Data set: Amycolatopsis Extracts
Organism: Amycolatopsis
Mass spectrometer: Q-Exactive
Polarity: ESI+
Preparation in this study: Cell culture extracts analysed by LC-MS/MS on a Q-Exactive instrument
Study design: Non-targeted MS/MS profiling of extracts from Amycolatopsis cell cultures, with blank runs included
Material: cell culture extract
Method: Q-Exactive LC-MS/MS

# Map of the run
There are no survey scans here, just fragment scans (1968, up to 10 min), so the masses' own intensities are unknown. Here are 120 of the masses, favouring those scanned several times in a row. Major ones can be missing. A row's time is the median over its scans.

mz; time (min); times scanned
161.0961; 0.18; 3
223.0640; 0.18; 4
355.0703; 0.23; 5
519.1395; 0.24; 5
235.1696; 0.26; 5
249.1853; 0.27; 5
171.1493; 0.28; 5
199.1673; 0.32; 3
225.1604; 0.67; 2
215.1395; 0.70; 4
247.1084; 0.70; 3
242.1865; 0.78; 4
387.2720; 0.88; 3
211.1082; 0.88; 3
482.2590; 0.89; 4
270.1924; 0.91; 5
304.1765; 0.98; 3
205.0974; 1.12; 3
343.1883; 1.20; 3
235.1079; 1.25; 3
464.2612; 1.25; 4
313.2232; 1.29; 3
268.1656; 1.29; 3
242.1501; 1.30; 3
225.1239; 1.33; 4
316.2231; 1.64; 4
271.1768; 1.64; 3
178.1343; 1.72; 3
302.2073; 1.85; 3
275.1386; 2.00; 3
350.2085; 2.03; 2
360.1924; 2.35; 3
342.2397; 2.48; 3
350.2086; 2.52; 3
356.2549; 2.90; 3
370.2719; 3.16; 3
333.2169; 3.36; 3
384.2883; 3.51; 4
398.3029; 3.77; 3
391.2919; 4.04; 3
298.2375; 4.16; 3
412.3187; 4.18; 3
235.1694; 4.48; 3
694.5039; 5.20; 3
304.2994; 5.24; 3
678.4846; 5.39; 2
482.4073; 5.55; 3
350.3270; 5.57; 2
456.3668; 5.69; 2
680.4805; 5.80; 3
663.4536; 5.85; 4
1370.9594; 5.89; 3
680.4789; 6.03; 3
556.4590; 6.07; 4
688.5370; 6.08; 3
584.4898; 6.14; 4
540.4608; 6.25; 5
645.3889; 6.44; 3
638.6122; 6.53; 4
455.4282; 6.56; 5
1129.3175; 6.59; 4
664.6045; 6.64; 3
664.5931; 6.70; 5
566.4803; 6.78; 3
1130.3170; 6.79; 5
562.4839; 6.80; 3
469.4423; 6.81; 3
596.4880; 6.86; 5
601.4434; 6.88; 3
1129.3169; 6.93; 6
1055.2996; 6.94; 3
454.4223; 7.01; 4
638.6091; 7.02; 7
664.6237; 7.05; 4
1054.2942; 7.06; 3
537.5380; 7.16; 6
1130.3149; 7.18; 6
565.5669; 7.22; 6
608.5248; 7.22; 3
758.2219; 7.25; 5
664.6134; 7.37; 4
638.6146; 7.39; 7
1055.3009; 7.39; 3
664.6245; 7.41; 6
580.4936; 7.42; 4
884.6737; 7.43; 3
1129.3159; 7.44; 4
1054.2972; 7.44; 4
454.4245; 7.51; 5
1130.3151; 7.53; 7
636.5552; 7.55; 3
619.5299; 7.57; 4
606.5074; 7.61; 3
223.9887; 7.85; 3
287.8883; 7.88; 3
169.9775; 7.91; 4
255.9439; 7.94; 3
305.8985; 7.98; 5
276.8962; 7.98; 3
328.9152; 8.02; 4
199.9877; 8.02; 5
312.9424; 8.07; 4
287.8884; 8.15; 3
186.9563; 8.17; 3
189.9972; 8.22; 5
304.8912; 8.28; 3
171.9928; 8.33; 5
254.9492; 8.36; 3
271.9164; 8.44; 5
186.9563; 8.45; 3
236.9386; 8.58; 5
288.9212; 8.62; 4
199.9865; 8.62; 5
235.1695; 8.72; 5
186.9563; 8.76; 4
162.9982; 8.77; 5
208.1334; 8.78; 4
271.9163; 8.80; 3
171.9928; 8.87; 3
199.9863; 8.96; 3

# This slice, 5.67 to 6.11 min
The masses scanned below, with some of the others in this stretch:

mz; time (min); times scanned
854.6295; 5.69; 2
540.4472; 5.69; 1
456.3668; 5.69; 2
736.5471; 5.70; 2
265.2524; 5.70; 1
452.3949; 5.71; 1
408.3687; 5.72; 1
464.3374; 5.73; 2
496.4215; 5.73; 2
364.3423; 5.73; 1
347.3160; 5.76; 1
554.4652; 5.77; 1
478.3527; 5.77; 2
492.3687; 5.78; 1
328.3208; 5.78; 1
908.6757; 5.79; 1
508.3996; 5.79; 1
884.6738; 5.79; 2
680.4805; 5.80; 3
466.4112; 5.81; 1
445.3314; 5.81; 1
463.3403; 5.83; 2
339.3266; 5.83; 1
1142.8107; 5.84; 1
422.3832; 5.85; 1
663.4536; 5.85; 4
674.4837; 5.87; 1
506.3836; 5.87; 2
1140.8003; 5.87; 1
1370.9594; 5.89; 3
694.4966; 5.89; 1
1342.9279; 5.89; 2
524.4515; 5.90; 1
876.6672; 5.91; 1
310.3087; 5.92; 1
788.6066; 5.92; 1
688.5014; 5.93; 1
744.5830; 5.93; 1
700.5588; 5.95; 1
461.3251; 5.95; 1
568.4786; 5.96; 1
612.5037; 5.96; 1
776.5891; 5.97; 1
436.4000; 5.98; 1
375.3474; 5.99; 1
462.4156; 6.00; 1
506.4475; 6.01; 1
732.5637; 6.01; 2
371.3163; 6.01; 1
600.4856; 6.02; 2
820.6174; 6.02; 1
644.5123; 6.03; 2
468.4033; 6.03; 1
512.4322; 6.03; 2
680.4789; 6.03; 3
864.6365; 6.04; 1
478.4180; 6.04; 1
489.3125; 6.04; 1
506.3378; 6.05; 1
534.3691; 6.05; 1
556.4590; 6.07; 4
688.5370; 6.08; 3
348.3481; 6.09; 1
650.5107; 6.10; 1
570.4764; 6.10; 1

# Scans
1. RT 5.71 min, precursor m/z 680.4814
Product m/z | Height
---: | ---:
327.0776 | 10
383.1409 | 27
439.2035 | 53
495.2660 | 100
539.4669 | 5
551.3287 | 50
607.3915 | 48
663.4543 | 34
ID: Likely Tris(2,4-di-tert-butylphenyl)phosphate, CC(C)(C)c1ccc(OP(=O)(Oc2ccc(C(C)(C)C)cc2C(C)(C)C)Oc2ccc(C(C)(C)C)cc2C(C)(C)C)c(C(C)(C)C)c1 (C42H63O4P, [M+NH4]+). Likely class: Organic phosphoric acids and derivatives.
Possible structures for C42H63O4P [M+NH4]+ (probability):
- Tris(2,4-di-tert-butylphenyl)phosphate, CC(C)(C)c1ccc(OP(=O)(Oc2ccc(C(C)(C)C)cc2C(C)(C)C)Oc2ccc(C(C)(C)C)cc2C(C)(C)C)c(C(C)(C)C)c1 (0.84)
- not listed (0.16)
Annotated peaks:
- 327.0776 C18H16O4P+
- 383.1409 C22H24O4P+
- 439.2035 C26H32O4P+
- 495.2660 C30H40O4P+
- 551.3287 C34H48O4P+
- 607.3915 C38H56O4P+ (C4H11N lost)
- 663.4543 C42H64O4P+ (NH3 lost)

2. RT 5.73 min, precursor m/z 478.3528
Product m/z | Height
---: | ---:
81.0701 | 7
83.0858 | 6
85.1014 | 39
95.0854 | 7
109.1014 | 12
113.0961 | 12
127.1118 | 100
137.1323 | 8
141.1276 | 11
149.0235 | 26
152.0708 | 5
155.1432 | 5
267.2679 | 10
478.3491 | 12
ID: Ion formula probably C28H48NO5+. This scan alone may not settle the call.
Annotated peaks:
- 81.0701 C6H9+
- 83.0858 C6H11+
- 85.1014 C6H13+
- 95.0854 C7H11+
- 109.1014 C8H13+
- 113.0961 C7H13O+
- 127.1118 C8H15O+
- 137.1323 C10H17+
- 141.1276 C9H17O+
- 149.0235 C8H5O3+
- 152.0708 C8H10NO2+
- 155.1432 C10H19O+
- 267.2679 C18H35O+
- 478.3491 precursor

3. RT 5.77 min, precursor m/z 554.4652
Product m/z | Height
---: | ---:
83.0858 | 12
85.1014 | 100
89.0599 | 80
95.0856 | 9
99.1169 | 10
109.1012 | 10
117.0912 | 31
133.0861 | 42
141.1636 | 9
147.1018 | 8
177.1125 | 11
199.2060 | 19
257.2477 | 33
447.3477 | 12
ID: Likely formula C29H60O8 ([M+NH4]+, ion C29H64NO8+). Likely class: Organooxygen compounds. This scan alone may not settle the call.
Possible structures for C29H60O8 [M+NH4]+ (probability):
- CCCCCCCCCCOCC(C)OCC(C)OCC(C)OCC(C)OCC(C)OCCOCCO (in silico) (0.17)
- not listed (0.83)
Annotated peaks:
- 83.0858 C6H11+
- 85.1014 C6H13+
- 95.0856 C7H11+
- 99.1169 C7H15+
- 109.1012 C8H13+
- 117.0912 C6H13O2+
- 141.1636 C10H21+
- 147.1018 C7H15O3+
- 199.2060 C13H27O+
- 257.2477 C16H33O2+

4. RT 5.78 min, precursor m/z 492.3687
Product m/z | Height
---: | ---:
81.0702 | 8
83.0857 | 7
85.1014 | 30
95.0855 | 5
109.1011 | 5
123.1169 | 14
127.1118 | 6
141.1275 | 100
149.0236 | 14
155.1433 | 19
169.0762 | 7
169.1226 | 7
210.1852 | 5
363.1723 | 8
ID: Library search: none. Formula candidates: C29H50NO5+, score 0.75. Under C29H50NO5+: fragment formulas: 210.1852 C13H24NO+, 169.1226 C10H17O2+, 155.1433 C10H19O+, 149.0236 C8H5O3+, 141.1275 C9H17O+, 127.1118 C8H15O+, 123.1169 C9H15+, 109.1011 C8H13+, 95.0855 C7H11+, 85.1014 C6H13+, 83.0857 C6H11+, 81.0702 C6H9+.

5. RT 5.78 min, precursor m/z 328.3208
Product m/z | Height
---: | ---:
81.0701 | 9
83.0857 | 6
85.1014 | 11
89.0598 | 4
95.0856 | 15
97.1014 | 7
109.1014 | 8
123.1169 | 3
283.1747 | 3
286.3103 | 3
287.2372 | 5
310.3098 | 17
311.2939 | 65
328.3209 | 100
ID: [M+H]+ of C20H41NO2; probably NAE 18:0, CCCCCCCCCCCCCCCCCC(=O)NCCO or a near isomer. Likely class: Organonitrogen compounds.
Annotated peaks:
- 81.0701 C6H9+
- 83.0857 C6H11+
- 85.1014 C6H13+
- 95.0856 C7H11+
- 97.1014 C7H13+
- 109.1014 C8H13+
- 123.1169 C9H15+
- 286.3103 C18H40NO+ (C2H2O lost)
- 310.3098 C20H40NO+ (H2O lost)
- 311.2939 C20H39O2+ (NH3 lost)
- 328.3209 precursor

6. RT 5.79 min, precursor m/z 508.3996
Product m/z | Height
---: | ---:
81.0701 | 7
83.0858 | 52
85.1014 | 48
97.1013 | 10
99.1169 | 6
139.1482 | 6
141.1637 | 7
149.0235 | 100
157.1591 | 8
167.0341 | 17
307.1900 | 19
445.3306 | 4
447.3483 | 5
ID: Likely formula C30H50O5 ([M+NH4]+, ion C30H54NO5+).
Annotated peaks:
- 81.0701 C6H9+
- 83.0858 C6H11+
- 85.1014 C6H13+
- 97.1013 C7H13+
- 99.1169 C7H15+
- 139.1482 C10H19+
- 141.1637 C10H21+
- 149.0235 C8H5O3+
- 157.1591 C10H21O+
- 167.0341 C8H7O4+
- 307.1900 C18H27O4+
- 447.3483 C28H47O4+ (C2H7NO lost)

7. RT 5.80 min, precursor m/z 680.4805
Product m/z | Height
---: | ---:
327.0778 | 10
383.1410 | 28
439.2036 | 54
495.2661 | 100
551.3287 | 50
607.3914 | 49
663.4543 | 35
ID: Likely Tris(2,4-di-tert-butylphenyl)phosphate, CC(C)(C)c1ccc(OP(=O)(Oc2ccc(C(C)(C)C)cc2C(C)(C)C)Oc2ccc(C(C)(C)C)cc2C(C)(C)C)c(C(C)(C)C)c1 (C42H63O4P, [M+NH4]+). Likely class: Organic phosphoric acids and derivatives.
Possible structures for C42H63O4P [M+NH4]+ (probability):
- Tris(2,4-di-tert-butylphenyl)phosphate, CC(C)(C)c1ccc(OP(=O)(Oc2ccc(C(C)(C)C)cc2C(C)(C)C)Oc2ccc(C(C)(C)C)cc2C(C)(C)C)c(C(C)(C)C)c1 (0.84)
- not listed (0.16)
Annotated peaks:
- 327.0778 C18H16O4P+
- 383.1410 C22H24O4P+
- 439.2036 C26H32O4P+
- 495.2661 C30H40O4P+
- 551.3287 C34H48O4P+
- 607.3914 C38H56O4P+ (C4H11N lost)
- 663.4543 C42H64O4P+ (NH3 lost)

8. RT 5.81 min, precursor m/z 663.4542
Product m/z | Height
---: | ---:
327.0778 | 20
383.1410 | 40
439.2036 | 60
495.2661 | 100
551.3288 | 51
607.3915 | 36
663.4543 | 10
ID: Appears at about the same time as scan 1, and the two masses fit one molecule, C42H63O4P, as [M+NH4]+ there and [M+H]+ here. Tris(2,4-di-tert-butylphenyl)phosphate, C42H63O4P, [M+H]+, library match (level 2). SMILES CC(C)(C)c1ccc(OP(=O)(Oc2ccc(C(C)(C)C)cc2C(C)(C)C)Oc2ccc(C(C)(C)C)cc2C(C)(C)C)c(C(C)(C)C)c1.
Annotated peaks:
- 383.1410 C22H24O4P+
- 439.2036 C26H32O4P+
- 495.2661 C30H40O4P+
- 551.3288 C34H48O4P+
- 607.3915 C38H56O4P+ (C4H8 lost)
- 663.4543 precursor

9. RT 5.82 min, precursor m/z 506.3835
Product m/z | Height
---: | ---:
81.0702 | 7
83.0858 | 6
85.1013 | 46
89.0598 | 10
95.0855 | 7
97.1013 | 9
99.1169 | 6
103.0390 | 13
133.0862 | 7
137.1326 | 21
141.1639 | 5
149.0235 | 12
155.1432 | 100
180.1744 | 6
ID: Likely formula C30H48O5 ([M+NH4]+, ion C30H52NO5+).
Annotated peaks:
- 81.0702 C6H9+
- 83.0858 C6H11+
- 85.1013 C6H13+
- 95.0855 C7H11+
- 97.1013 C7H13+
- 99.1169 C7H15+
- 103.0390 C4H7O3+
- 137.1326 C10H17+
- 141.1639 C10H21+
- 149.0235 C8H5O3+
- 155.1432 C10H19O+
- 180.1744 C12H22N+

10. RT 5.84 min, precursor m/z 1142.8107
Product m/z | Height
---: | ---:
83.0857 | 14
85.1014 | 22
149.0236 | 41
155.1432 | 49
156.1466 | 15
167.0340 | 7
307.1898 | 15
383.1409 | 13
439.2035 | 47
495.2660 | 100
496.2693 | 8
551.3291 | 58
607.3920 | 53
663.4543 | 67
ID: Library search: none. No confident formula. Low-mass fragments fit 155.1432 C10H19O+, 85.1014 C6H13+, 83.0857 C6H11+.

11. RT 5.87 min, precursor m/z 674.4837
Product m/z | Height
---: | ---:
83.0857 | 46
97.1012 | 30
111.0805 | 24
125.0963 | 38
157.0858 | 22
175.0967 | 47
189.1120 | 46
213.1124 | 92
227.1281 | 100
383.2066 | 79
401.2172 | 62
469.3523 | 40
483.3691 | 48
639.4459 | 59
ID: Ion formula probably C36H68NO10+.
Annotated peaks:
- 83.0857 C6H11+
- 97.1012 C7H13+
- 111.0805 C7H11O+
- 125.0963 C8H13O+
- 157.0858 C8H13O3+
- 175.0967 C8H15O4+
- 189.1120 C9H17O4+
- 213.1124 C11H17O4+
- 227.1281 C12H19O4+
- 401.2172 C20H33O8+
- 469.3523 C27H49O6+
- 483.3691 C28H51O6+
- 639.4459 C36H63O9+ (H2O + NH3 lost)

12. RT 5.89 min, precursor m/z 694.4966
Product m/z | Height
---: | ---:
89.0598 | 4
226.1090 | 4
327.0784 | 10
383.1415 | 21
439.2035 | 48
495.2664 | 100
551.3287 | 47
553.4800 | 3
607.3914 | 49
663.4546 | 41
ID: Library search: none. Formula candidates: C43H69NO4P+, score 0.13. Precursor loses CH5N to 663.4546.

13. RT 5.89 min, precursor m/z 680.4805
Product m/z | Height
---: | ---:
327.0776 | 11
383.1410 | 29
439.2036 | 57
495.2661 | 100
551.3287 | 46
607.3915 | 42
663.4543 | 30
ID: Likely Tris(2,4-di-tert-butylphenyl)phosphate, CC(C)(C)c1ccc(OP(=O)(Oc2ccc(C(C)(C)C)cc2C(C)(C)C)Oc2ccc(C(C)(C)C)cc2C(C)(C)C)c(C(C)(C)C)c1 (C42H63O4P, [M+NH4]+). Likely class: Organic phosphoric acids and derivatives.
Possible structures for C42H63O4P [M+NH4]+ (probability):
- Tris(2,4-di-tert-butylphenyl)phosphate, CC(C)(C)c1ccc(OP(=O)(Oc2ccc(C(C)(C)C)cc2C(C)(C)C)Oc2ccc(C(C)(C)C)cc2C(C)(C)C)c(C(C)(C)C)c1 (0.84)
- not listed (0.16)
Annotated peaks:
- 327.0776 C18H16O4P+
- 383.1410 C22H24O4P+
- 439.2036 C26H32O4P+
- 495.2661 C30H40O4P+
- 551.3287 C34H48O4P+
- 607.3915 C38H56O4P+ (C4H11N lost)
- 663.4543 C42H64O4P+ (NH3 lost)

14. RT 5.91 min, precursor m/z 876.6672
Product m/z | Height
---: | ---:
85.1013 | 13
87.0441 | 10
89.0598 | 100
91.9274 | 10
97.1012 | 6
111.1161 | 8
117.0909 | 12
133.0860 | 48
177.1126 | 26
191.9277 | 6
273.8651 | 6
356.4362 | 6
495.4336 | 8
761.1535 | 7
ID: [M+NH4]+ of C44H90O15; a weak lead is CCCCCCCCCCCCCCCCOCCOCCOCCOCCOCCOCCOCCOCCOCCOCCOCCOCCOCCOCCO or something close to it.
Possible structures for C44H90O15 [M+NH4]+ (probability):
- CCCCCCCCCCCCCCCCOCCOCCOCCOCCOCCOCCOCCOCCOCCOCCOCCOCCOCCOCCO (0.43)
- not listed (0.57)
Annotated peaks:
- 85.1013 C6H13+
- 87.0441 C4H7O2+
- 89.0598 C4H9O2+
- 97.1012 C7H13+
- 111.1161 C8H15+
- 117.0909 C6H13O2+
- 133.0860 C6H13O3+
- 177.1126 C8H17O4+

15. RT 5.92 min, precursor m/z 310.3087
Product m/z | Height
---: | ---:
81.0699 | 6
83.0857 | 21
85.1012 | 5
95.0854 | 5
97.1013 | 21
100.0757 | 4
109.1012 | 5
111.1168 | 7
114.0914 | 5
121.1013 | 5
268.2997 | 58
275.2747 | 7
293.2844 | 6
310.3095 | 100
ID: Tentatively the lipid FA 20:1 amide (C20H39NO, [M+H]+).
Annotated peaks:
- 81.0699 C6H9+
- 83.0857 C6H11+
- 85.1012 C6H13+
- 95.0854 C7H11+
- 97.1013 C7H13+
- 100.0757 C5H10NO+
- 109.1012 C8H13+
- 111.1168 C8H15+
- 114.0914 C6H12NO+
- 121.1013 C9H13+
- 268.2997 C18H38N+ (C2H2O lost)
- 275.2747 C20H35+ (H2O + NH3 lost)
- 293.2844 C20H37O+ (NH3 lost)
- 310.3095 precursor

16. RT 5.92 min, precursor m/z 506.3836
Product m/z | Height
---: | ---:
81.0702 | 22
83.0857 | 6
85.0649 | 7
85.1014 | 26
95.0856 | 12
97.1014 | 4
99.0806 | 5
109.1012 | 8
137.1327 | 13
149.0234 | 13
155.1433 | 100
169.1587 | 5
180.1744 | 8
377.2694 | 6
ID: Likely formula C30H48O5 ([M+NH4]+, ion C30H52NO5+).
Annotated peaks:
- 81.0702 C6H9+
- 83.0857 C6H11+
- 85.0649 C5H9O+
- 85.1014 C6H13+
- 95.0856 C7H11+
- 97.1014 C7H13+
- 99.0806 C6H11O+
- 109.1012 C8H13+
- 137.1327 C10H17+
- 149.0234 C8H5O3+
- 155.1433 C10H19O+
- 169.1587 C11H21O+
- 180.1744 C12H22N+
- 377.2694 C23H37O4+

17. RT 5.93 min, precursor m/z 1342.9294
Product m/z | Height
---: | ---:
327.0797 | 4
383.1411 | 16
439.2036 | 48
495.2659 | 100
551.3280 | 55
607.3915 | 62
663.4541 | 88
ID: Composition C84H130NO8P2+; not identified further. Another ion of the same compound would help confirm this. Some main peaks are unassigned, so the spectrum may be mixed.

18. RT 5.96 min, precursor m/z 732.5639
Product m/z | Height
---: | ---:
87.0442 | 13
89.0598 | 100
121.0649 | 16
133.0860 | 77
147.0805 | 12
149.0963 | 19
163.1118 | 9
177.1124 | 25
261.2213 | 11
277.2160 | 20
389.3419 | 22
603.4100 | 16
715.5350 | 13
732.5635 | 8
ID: Likely formula C40H74O10 ([M+NH4]+, ion C40H78NO10+).
Possible structures for C40H74O10 [M+NH4]+ (probability):
- CC(C)(C)CC(C)(C)c1ccc(OCCOCCOCCOCCOCCOCCOCCOCCOCCO)c(C(C)(C)CC(C)(C)C)c1 (0.09)
- CCCCCCCCOCCOCCOCCOCCOCCOCCOCCOCCOCCOc1ccc(CCCCCCCC)cc1 (0.07)
- not listed (0.84)
Annotated peaks:
- 87.0442 C4H7O2+
- 121.0649 C8H9O+
- 147.0805 C10H11O+
- 149.0963 C10H13O+
- 163.1118 C11H15O+
- 261.2213 C18H29O+
- 277.2160 C18H29O2+
- 389.3419 C26H45O2+
- 603.4100 C32H59O10+
- 715.5350 C40H75O10+ (NH3 lost)
- 732.5635 precursor

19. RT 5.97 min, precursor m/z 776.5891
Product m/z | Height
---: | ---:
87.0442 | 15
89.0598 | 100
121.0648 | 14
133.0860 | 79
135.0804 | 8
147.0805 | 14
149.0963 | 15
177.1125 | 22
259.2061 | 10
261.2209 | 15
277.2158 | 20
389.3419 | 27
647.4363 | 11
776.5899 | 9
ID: Likely formula C42H78O11 ([M+NH4]+, ion C42H82NO11+).
Annotated peaks:
- 87.0442 C4H7O2+
- 121.0648 C8H9O+
- 135.0804 C9H11O+
- 147.0805 C10H11O+
- 149.0963 C10H13O+
- 259.2061 C18H27O+
- 261.2209 C18H29O+
- 277.2158 C18H29O2+
- 389.3419 C26H45O2+
- 647.4363 C34H63O11+
- 776.5899 precursor

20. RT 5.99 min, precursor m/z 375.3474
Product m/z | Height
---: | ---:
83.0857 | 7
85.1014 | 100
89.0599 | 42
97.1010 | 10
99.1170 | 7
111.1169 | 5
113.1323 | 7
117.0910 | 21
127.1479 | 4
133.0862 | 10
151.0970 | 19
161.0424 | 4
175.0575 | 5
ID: Likely formula C22H46O4 ([M+H]+, ion C22H47O4+). Likely class: Organooxygen compounds.
Possible structures for C22H46O4 [M+H]+ (probability):
- 2-[2-(2-hexadecoxyethoxy)ethoxy]ethanol, CCCCCCCCCCCCCCCCOCCOCCOCCO (0.18)
- CCCCCCCCCCCCCOCC(C)OCC(C)OCC(C)O (in silico) (0.13)
- 1-(2-hexyldecoxy)-3-(2-hydroxypropoxy)propan-2-ol, CCCCCCCCC(CCCCCC)COCC(O)COCC(C)O (0.03)
- not listed (0.66)
Annotated peaks:
- 83.0857 C6H11+
- 85.1014 C6H13+
- 97.1010 C7H13+
- 99.1170 C7H15+
- 111.1169 C8H15+
- 113.1323 C8H17+
- 117.0910 C6H13O2+
- 127.1479 C9H19+
- 151.0970 C6H15O4+

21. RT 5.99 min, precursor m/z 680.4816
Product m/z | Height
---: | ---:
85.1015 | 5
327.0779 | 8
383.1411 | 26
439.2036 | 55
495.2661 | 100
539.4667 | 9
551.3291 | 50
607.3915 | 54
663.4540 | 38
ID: Likely Tris(2,4-di-tert-butylphenyl)phosphate, CC(C)(C)c1ccc(OP(=O)(Oc2ccc(C(C)(C)C)cc2C(C)(C)C)Oc2ccc(C(C)(C)C)cc2C(C)(C)C)c(C(C)(C)C)c1 (C42H63O4P, [M+NH4]+). Likely class: Organic phosphoric acids and derivatives.
Possible structures for C42H63O4P [M+NH4]+ (probability):
- Tris(2,4-di-tert-butylphenyl)phosphate, CC(C)(C)c1ccc(OP(=O)(Oc2ccc(C(C)(C)C)cc2C(C)(C)C)Oc2ccc(C(C)(C)C)cc2C(C)(C)C)c(C(C)(C)C)c1 (0.83)
- not listed (0.17)
Annotated peaks:
- 85.1015 C6H13+
- 327.0779 C18H16O4P+
- 383.1411 C22H24O4P+
- 439.2036 C26H32O4P+
- 495.2661 C30H40O4P+
- 551.3291 C34H48O4P+
- 607.3915 C38H56O4P+ (C4H11N lost)
- 663.4540 C42H64O4P+ (NH3 lost)

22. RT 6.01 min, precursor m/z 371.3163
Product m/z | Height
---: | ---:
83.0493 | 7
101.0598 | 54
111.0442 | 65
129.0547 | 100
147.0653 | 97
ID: Neutral formula C22H42O4 ([M+H]+); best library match Di(2-ethylhexyl) adipate, SMILES CCCCC(CC)COC(=O)CCCCC(=O)OCC(CC)CCCC. Class: Lipids and lipid-like molecules / Fatty Acyls.
Annotated peaks:
- 83.0493 C5H7O+
- 101.0598 C5H9O2+
- 111.0442 C6H7O2+
- 129.0547 C6H9O3+
- 147.0653 C6H11O4+

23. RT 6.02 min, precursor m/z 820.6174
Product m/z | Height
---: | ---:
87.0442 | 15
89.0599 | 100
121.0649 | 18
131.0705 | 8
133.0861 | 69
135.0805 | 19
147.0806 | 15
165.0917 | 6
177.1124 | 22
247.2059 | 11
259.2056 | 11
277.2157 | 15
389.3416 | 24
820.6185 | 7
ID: Likely formula C44H82O12 ([M+NH4]+, ion C44H86NO12+).
Possible structures for C44H82O12 [M+NH4]+ (probability):
- CC(C)(C)CC(C)(C)c1ccc(OCCOCCOCCOCCOCCOCCOCCOCCOCCOCCOCCO)c(C(C)(C)CC(C)(C)C)c1 (in silico) (0.10)
- not listed (0.90)
Annotated peaks:
- 87.0442 C4H7O2+
- 121.0649 C8H9O+
- 131.0705 C6H11O3+
- 135.0805 C9H11O+
- 147.0806 C10H11O+
- 165.0917 C10H13O2+
- 247.2059 C17H27O+
- 259.2056 C18H27O+
- 277.2157 C18H29O2+
- 389.3416 C26H45O2+
- 820.6185 precursor

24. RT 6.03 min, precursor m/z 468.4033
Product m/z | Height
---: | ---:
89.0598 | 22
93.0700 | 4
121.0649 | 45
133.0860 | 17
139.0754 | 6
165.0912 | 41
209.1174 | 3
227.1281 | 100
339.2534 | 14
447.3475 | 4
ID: Ion formula probably C28H54NO4+.
Annotated peaks:
- 93.0700 C7H9+
- 121.0649 C8H9O+
- 139.0754 C8H11O2+
- 165.0912 C10H13O2+
- 227.1281 C12H19O4+
- 339.2534 C20H35O4+

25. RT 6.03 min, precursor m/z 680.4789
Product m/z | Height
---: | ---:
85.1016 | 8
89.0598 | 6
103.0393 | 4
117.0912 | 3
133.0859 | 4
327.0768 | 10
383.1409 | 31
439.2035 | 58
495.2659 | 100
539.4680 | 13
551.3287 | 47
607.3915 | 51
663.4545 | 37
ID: Likely Tris(2,4-di-tert-butylphenyl)phosphate, CC(C)(C)c1ccc(OP(=O)(Oc2ccc(C(C)(C)C)cc2C(C)(C)C)Oc2ccc(C(C)(C)C)cc2C(C)(C)C)c(C(C)(C)C)c1 (C42H63O4P, [M+NH4]+). Likely class: Organic phosphoric acids and derivatives.
Possible structures for C42H63O4P [M+NH4]+ (probability):
- Tris(2,4-di-tert-butylphenyl)phosphate, CC(C)(C)c1ccc(OP(=O)(Oc2ccc(C(C)(C)C)cc2C(C)(C)C)Oc2ccc(C(C)(C)C)cc2C(C)(C)C)c(C(C)(C)C)c1 (0.83)
- not listed (0.17)
Annotated peaks:
- 85.1016 C6H13+
- 327.0768 C18H16O4P+
- 383.1409 C22H24O4P+
- 439.2035 C26H32O4P+
- 495.2659 C30H40O4P+
- 551.3287 C34H48O4P+
- 607.3915 C38H56O4P+ (C4H11N lost)
- 663.4545 C42H64O4P+ (NH3 lost)

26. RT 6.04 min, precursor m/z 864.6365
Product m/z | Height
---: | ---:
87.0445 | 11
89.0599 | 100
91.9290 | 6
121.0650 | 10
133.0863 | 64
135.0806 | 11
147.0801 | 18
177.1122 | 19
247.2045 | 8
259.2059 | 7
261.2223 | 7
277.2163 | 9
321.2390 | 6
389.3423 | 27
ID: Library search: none. No confident formula. Low-mass fragments fit 135.0806 C9H11O+, 133.0863 C6H13O3+, 121.0650 C8H9O+, 89.0599 C4H9O2+, 87.0445 C4H7O2+.

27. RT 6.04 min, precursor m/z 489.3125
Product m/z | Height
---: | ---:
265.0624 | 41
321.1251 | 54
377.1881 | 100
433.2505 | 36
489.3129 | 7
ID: Likely formula C29H45O4P ([M+H]+, ion C29H46O4P+). Likely class: Organic phosphoric acids and derivatives.
Annotated peaks:
- 265.0624 C13H14O4P+
- 321.1251 C17H22O4P+
- 377.1881 C21H30O4P+
- 433.2505 C25H38O4P+ (C4H8 lost)
- 489.3129 precursor

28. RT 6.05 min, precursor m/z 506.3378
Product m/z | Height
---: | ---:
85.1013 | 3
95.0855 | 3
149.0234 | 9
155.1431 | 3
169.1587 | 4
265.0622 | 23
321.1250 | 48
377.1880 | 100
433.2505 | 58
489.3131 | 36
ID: Appears at about the same time as scan 27, and together they fit one molecule, C29H45O4P, as [M+H]+ there and [M+NH4]+ here. Tentatively bis(2,4-ditert-butylphenyl) methyl phosphate, COP(=O)(Oc1ccc(C(C)(C)C)cc1C(C)(C)C)Oc1ccc(C(C)(C)C)cc1C(C)(C)C (C29H45O4P, [M+NH4]+).
Possible structures for C29H45O4P [M+NH4]+ (probability):
- bis(2,4-ditert-butylphenyl) methyl phosphate, COP(=O)(Oc1ccc(C(C)(C)C)cc1C(C)(C)C)Oc1ccc(C(C)(C)C)cc1C(C)(C)C (0.64)
- not listed (0.36)
Annotated peaks:
- 169.1587 C11H21O+
- 265.0622 C13H14O4P+
- 321.1250 C17H22O4P+
- 377.1880 C21H30O4P+
- 433.2505 C25H38O4P+ (C4H11N lost)
- 489.3131 C29H46O4P+ (NH3 lost)

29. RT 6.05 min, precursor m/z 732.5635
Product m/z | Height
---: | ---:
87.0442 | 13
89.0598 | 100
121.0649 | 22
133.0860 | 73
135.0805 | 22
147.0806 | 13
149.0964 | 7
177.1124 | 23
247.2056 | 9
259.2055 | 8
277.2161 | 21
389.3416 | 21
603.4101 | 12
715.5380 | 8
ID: Composition C40H78NO10+; not identified further.
Annotated peaks:
- 87.0442 C4H7O2+
- 121.0649 C8H9O+
- 135.0805 C9H11O+
- 147.0806 C10H11O+
- 149.0964 C10H13O+
- 247.2056 C17H27O+
- 259.2055 C18H27O+
- 277.2161 C18H29O2+
- 389.3416 C26H45O2+
- 603.4101 C32H59O10+
- 715.5380 C40H75O10+ (NH3 lost)

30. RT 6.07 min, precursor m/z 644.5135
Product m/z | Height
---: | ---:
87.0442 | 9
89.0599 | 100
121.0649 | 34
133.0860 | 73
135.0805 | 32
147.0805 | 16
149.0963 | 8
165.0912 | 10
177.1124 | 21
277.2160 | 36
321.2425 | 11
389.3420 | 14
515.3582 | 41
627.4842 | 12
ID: Likely formula C36H66O8 ([M+NH4]+, ion C36H70NO8+).
Possible structures for C36H66O8 [M+NH4]+ (probability):
- CC(C)(C)CC(C)(C)c1ccc(OCCOCCOCCOCCOCCOCCOCCO)c(C(C)(C)CC(C)(C)C)c1 (in silico) (0.08)
- CCCCCCCCOCCOCCOCCOCCOCCOCCOCCOc1ccc(CCCCCCCC)cc1 (0.04)
- CCCCCCCCOCCOCCOCCOCCOCCOCCOCCOc1ccc(C(C)(C)CC(C)(C)C)cc1 (in silico) (0.03)
- not listed (0.85)
Annotated peaks:
- 87.0442 C4H7O2+
- 121.0649 C8H9O+
- 135.0805 C9H11O+
- 147.0805 C10H11O+
- 149.0963 C10H13O+
- 165.0912 C10H13O2+
- 277.2160 C18H29O2+
- 321.2425 C20H33O3+
- 515.3582 C28H51O8+
- 627.4842 C36H67O8+ (NH3 lost)

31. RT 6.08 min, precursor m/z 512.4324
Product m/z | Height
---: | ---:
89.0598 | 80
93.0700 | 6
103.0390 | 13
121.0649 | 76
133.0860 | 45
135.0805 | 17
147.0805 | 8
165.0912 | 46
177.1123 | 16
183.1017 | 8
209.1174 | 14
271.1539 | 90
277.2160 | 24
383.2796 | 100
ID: Likely formula C30H54O5 ([M+NH4]+, ion C30H58NO5+).
Annotated peaks:
- 93.0700 C7H9+
- 103.0390 C4H7O3+
- 121.0649 C8H9O+
- 135.0805 C9H11O+
- 147.0805 C10H11O+
- 165.0912 C10H13O2+
- 183.1017 C10H15O3+
- 209.1174 C12H17O3+
- 271.1539 C14H23O5+
- 277.2160 C18H29O2+
- 383.2796 C22H39O5+

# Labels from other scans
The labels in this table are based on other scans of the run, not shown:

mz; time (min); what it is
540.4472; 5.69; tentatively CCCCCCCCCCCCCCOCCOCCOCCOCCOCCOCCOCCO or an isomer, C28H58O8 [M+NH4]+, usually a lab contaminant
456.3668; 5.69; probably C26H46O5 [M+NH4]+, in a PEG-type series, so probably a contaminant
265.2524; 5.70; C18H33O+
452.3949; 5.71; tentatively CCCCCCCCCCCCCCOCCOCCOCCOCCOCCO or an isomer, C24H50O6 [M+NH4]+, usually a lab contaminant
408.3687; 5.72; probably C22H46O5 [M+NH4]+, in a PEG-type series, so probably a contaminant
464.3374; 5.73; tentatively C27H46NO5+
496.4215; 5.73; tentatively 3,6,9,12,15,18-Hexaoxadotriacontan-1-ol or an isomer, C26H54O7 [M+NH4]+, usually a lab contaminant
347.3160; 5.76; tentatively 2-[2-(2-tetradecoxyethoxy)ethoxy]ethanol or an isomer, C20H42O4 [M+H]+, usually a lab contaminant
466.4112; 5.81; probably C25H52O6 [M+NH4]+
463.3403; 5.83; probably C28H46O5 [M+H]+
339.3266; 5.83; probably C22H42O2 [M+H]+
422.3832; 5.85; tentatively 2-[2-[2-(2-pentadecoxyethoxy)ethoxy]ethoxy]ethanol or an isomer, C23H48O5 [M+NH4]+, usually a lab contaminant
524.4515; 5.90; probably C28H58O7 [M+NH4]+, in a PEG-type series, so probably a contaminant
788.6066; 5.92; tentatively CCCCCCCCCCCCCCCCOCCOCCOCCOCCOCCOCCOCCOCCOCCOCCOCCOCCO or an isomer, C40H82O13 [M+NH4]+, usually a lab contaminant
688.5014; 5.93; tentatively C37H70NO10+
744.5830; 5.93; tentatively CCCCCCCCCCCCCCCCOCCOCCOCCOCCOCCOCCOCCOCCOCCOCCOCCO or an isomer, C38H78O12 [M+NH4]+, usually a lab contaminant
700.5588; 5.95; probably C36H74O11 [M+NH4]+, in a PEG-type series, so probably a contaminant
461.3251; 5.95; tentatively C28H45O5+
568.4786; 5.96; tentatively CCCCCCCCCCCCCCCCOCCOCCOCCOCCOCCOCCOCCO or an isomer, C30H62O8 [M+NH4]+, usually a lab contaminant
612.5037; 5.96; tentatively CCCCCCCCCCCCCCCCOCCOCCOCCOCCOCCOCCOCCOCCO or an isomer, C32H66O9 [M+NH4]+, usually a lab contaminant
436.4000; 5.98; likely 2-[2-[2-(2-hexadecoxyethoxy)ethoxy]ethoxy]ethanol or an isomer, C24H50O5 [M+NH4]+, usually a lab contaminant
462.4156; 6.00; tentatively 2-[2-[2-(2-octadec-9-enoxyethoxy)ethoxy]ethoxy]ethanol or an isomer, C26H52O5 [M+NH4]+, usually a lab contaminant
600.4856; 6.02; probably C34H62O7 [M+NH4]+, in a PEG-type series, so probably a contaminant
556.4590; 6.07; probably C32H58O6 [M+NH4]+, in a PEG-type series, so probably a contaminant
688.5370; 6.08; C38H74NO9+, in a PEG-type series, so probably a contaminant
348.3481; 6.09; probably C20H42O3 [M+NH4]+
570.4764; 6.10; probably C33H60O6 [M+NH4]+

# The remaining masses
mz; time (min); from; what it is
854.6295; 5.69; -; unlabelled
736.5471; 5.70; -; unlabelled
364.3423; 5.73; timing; probably [M+NH4]+ of the molecule that gives 347.3160 (tentatively 2-[2-(2-tetradecoxyethoxy)ethoxy]ethanol or an isomer), usually a lab contaminant
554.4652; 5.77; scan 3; probably C29H60O8 [M+NH4]+
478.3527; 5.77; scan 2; tentatively C28H48NO5+
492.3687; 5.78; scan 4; unlabelled
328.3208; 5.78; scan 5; likely NAE 18:0 or an isomer, C20H41NO2 [M+H]+
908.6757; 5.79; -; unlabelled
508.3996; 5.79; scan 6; probably C30H50O5 [M+NH4]+
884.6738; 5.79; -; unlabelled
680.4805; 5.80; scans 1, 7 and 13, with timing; probably [M+NH4]+ of the molecule that gives 663.4536 (putatively Tris(2,4-di-tert-butylphenyl)phosphate), usually a lab contaminant
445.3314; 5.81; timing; probably [M+H-H2O]+ of the molecule that gives 463.3403 (C28H46O5)
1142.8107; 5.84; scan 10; unlabelled
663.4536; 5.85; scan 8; putatively Tris(2,4-di-tert-butylphenyl)phosphate, C42H63O4P [M+H]+, usually a lab contaminant
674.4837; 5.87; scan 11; tentatively C36H68NO10+
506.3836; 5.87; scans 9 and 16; probably C30H48O5 [M+NH4]+
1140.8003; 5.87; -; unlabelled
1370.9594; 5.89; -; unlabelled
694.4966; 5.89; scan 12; unlabelled
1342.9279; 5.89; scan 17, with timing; probably [2M+NH4]+ of the molecule that gives 663.4536 (putatively Tris(2,4-di-tert-butylphenyl)phosphate), usually a lab contaminant
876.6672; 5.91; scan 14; tentatively CCCCCCCCCCCCCCCCOCCOCCOCCOCCOCCOCCOCCOCCOCCOCCOCCOCCOCCOCCO or an isomer, C44H90O15 [M+NH4]+, usually a lab contaminant
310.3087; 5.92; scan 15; tentatively FA 20:1 amide, C20H39NO [M+H]+
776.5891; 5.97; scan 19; probably C42H78O11 [M+NH4]+, in a PEG-type series, so probably a contaminant
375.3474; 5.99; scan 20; probably C22H46O4 [M+H]+
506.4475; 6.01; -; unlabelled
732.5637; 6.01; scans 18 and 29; probably C40H74O10 [M+NH4]+, in a PEG-type series, so probably a contaminant
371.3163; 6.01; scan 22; putatively Di(2-ethylhexyl) adipate, C22H42O4 [M+H]+, usually a lab contaminant
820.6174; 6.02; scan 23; probably C44H82O12 [M+NH4]+, in a PEG-type series, so probably a contaminant
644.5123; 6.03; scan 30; probably C36H66O8 [M+NH4]+, in a PEG-type series, so probably a contaminant
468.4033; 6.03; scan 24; tentatively C28H54NO4+
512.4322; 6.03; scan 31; probably C30H54O5 [M+NH4]+, in a PEG-type series, so probably a contaminant
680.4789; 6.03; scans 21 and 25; likely Tris(2,4-di-tert-butylphenyl)phosphate, C42H63O4P [M+NH4]+, usually a lab contaminant
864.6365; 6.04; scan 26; unlabelled
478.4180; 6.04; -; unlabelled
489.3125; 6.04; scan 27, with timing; probably [M+H]+ of the molecule that gives 506.3378 (tentatively bis(2,4-ditert-butylphenyl) methyl phosphate), usually a lab contaminant
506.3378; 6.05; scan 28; tentatively bis(2,4-ditert-butylphenyl) methyl phosphate, C29H45O4P [M+NH4]+, usually a lab contaminant
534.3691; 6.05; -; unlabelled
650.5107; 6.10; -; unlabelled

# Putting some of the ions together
- At 5.76 min, 2 masses probably come from one molecule, tentatively 2-[2-(2-tetradecoxyethoxy)ethoxy]ethanol or an isomer (C20H42O4), usually a lab contaminant: 347.3160 [M+H]+ and 364.3423 [M+NH4]+.
- At 5.83 min, 2 masses probably come from one molecule, C28H46O5: 463.3403 [M+H]+ and 445.3314 [M+H-H2O]+.
- At 5.85 min, 3 masses probably come from one molecule, putatively Tris(2,4-di-tert-butylphenyl)phosphate (C42H63O4P), usually a lab contaminant: 663.4536 [M+H]+, 680.4805 [M+NH4]+ and 1342.9279 [2M+NH4]+.
- At 6.05 min, 2 masses probably come from one molecule, tentatively bis(2,4-ditert-butylphenyl) methyl phosphate (C29H45O4P), usually a lab contaminant: 506.3378 [M+NH4]+ and 489.3125 [M+H]+.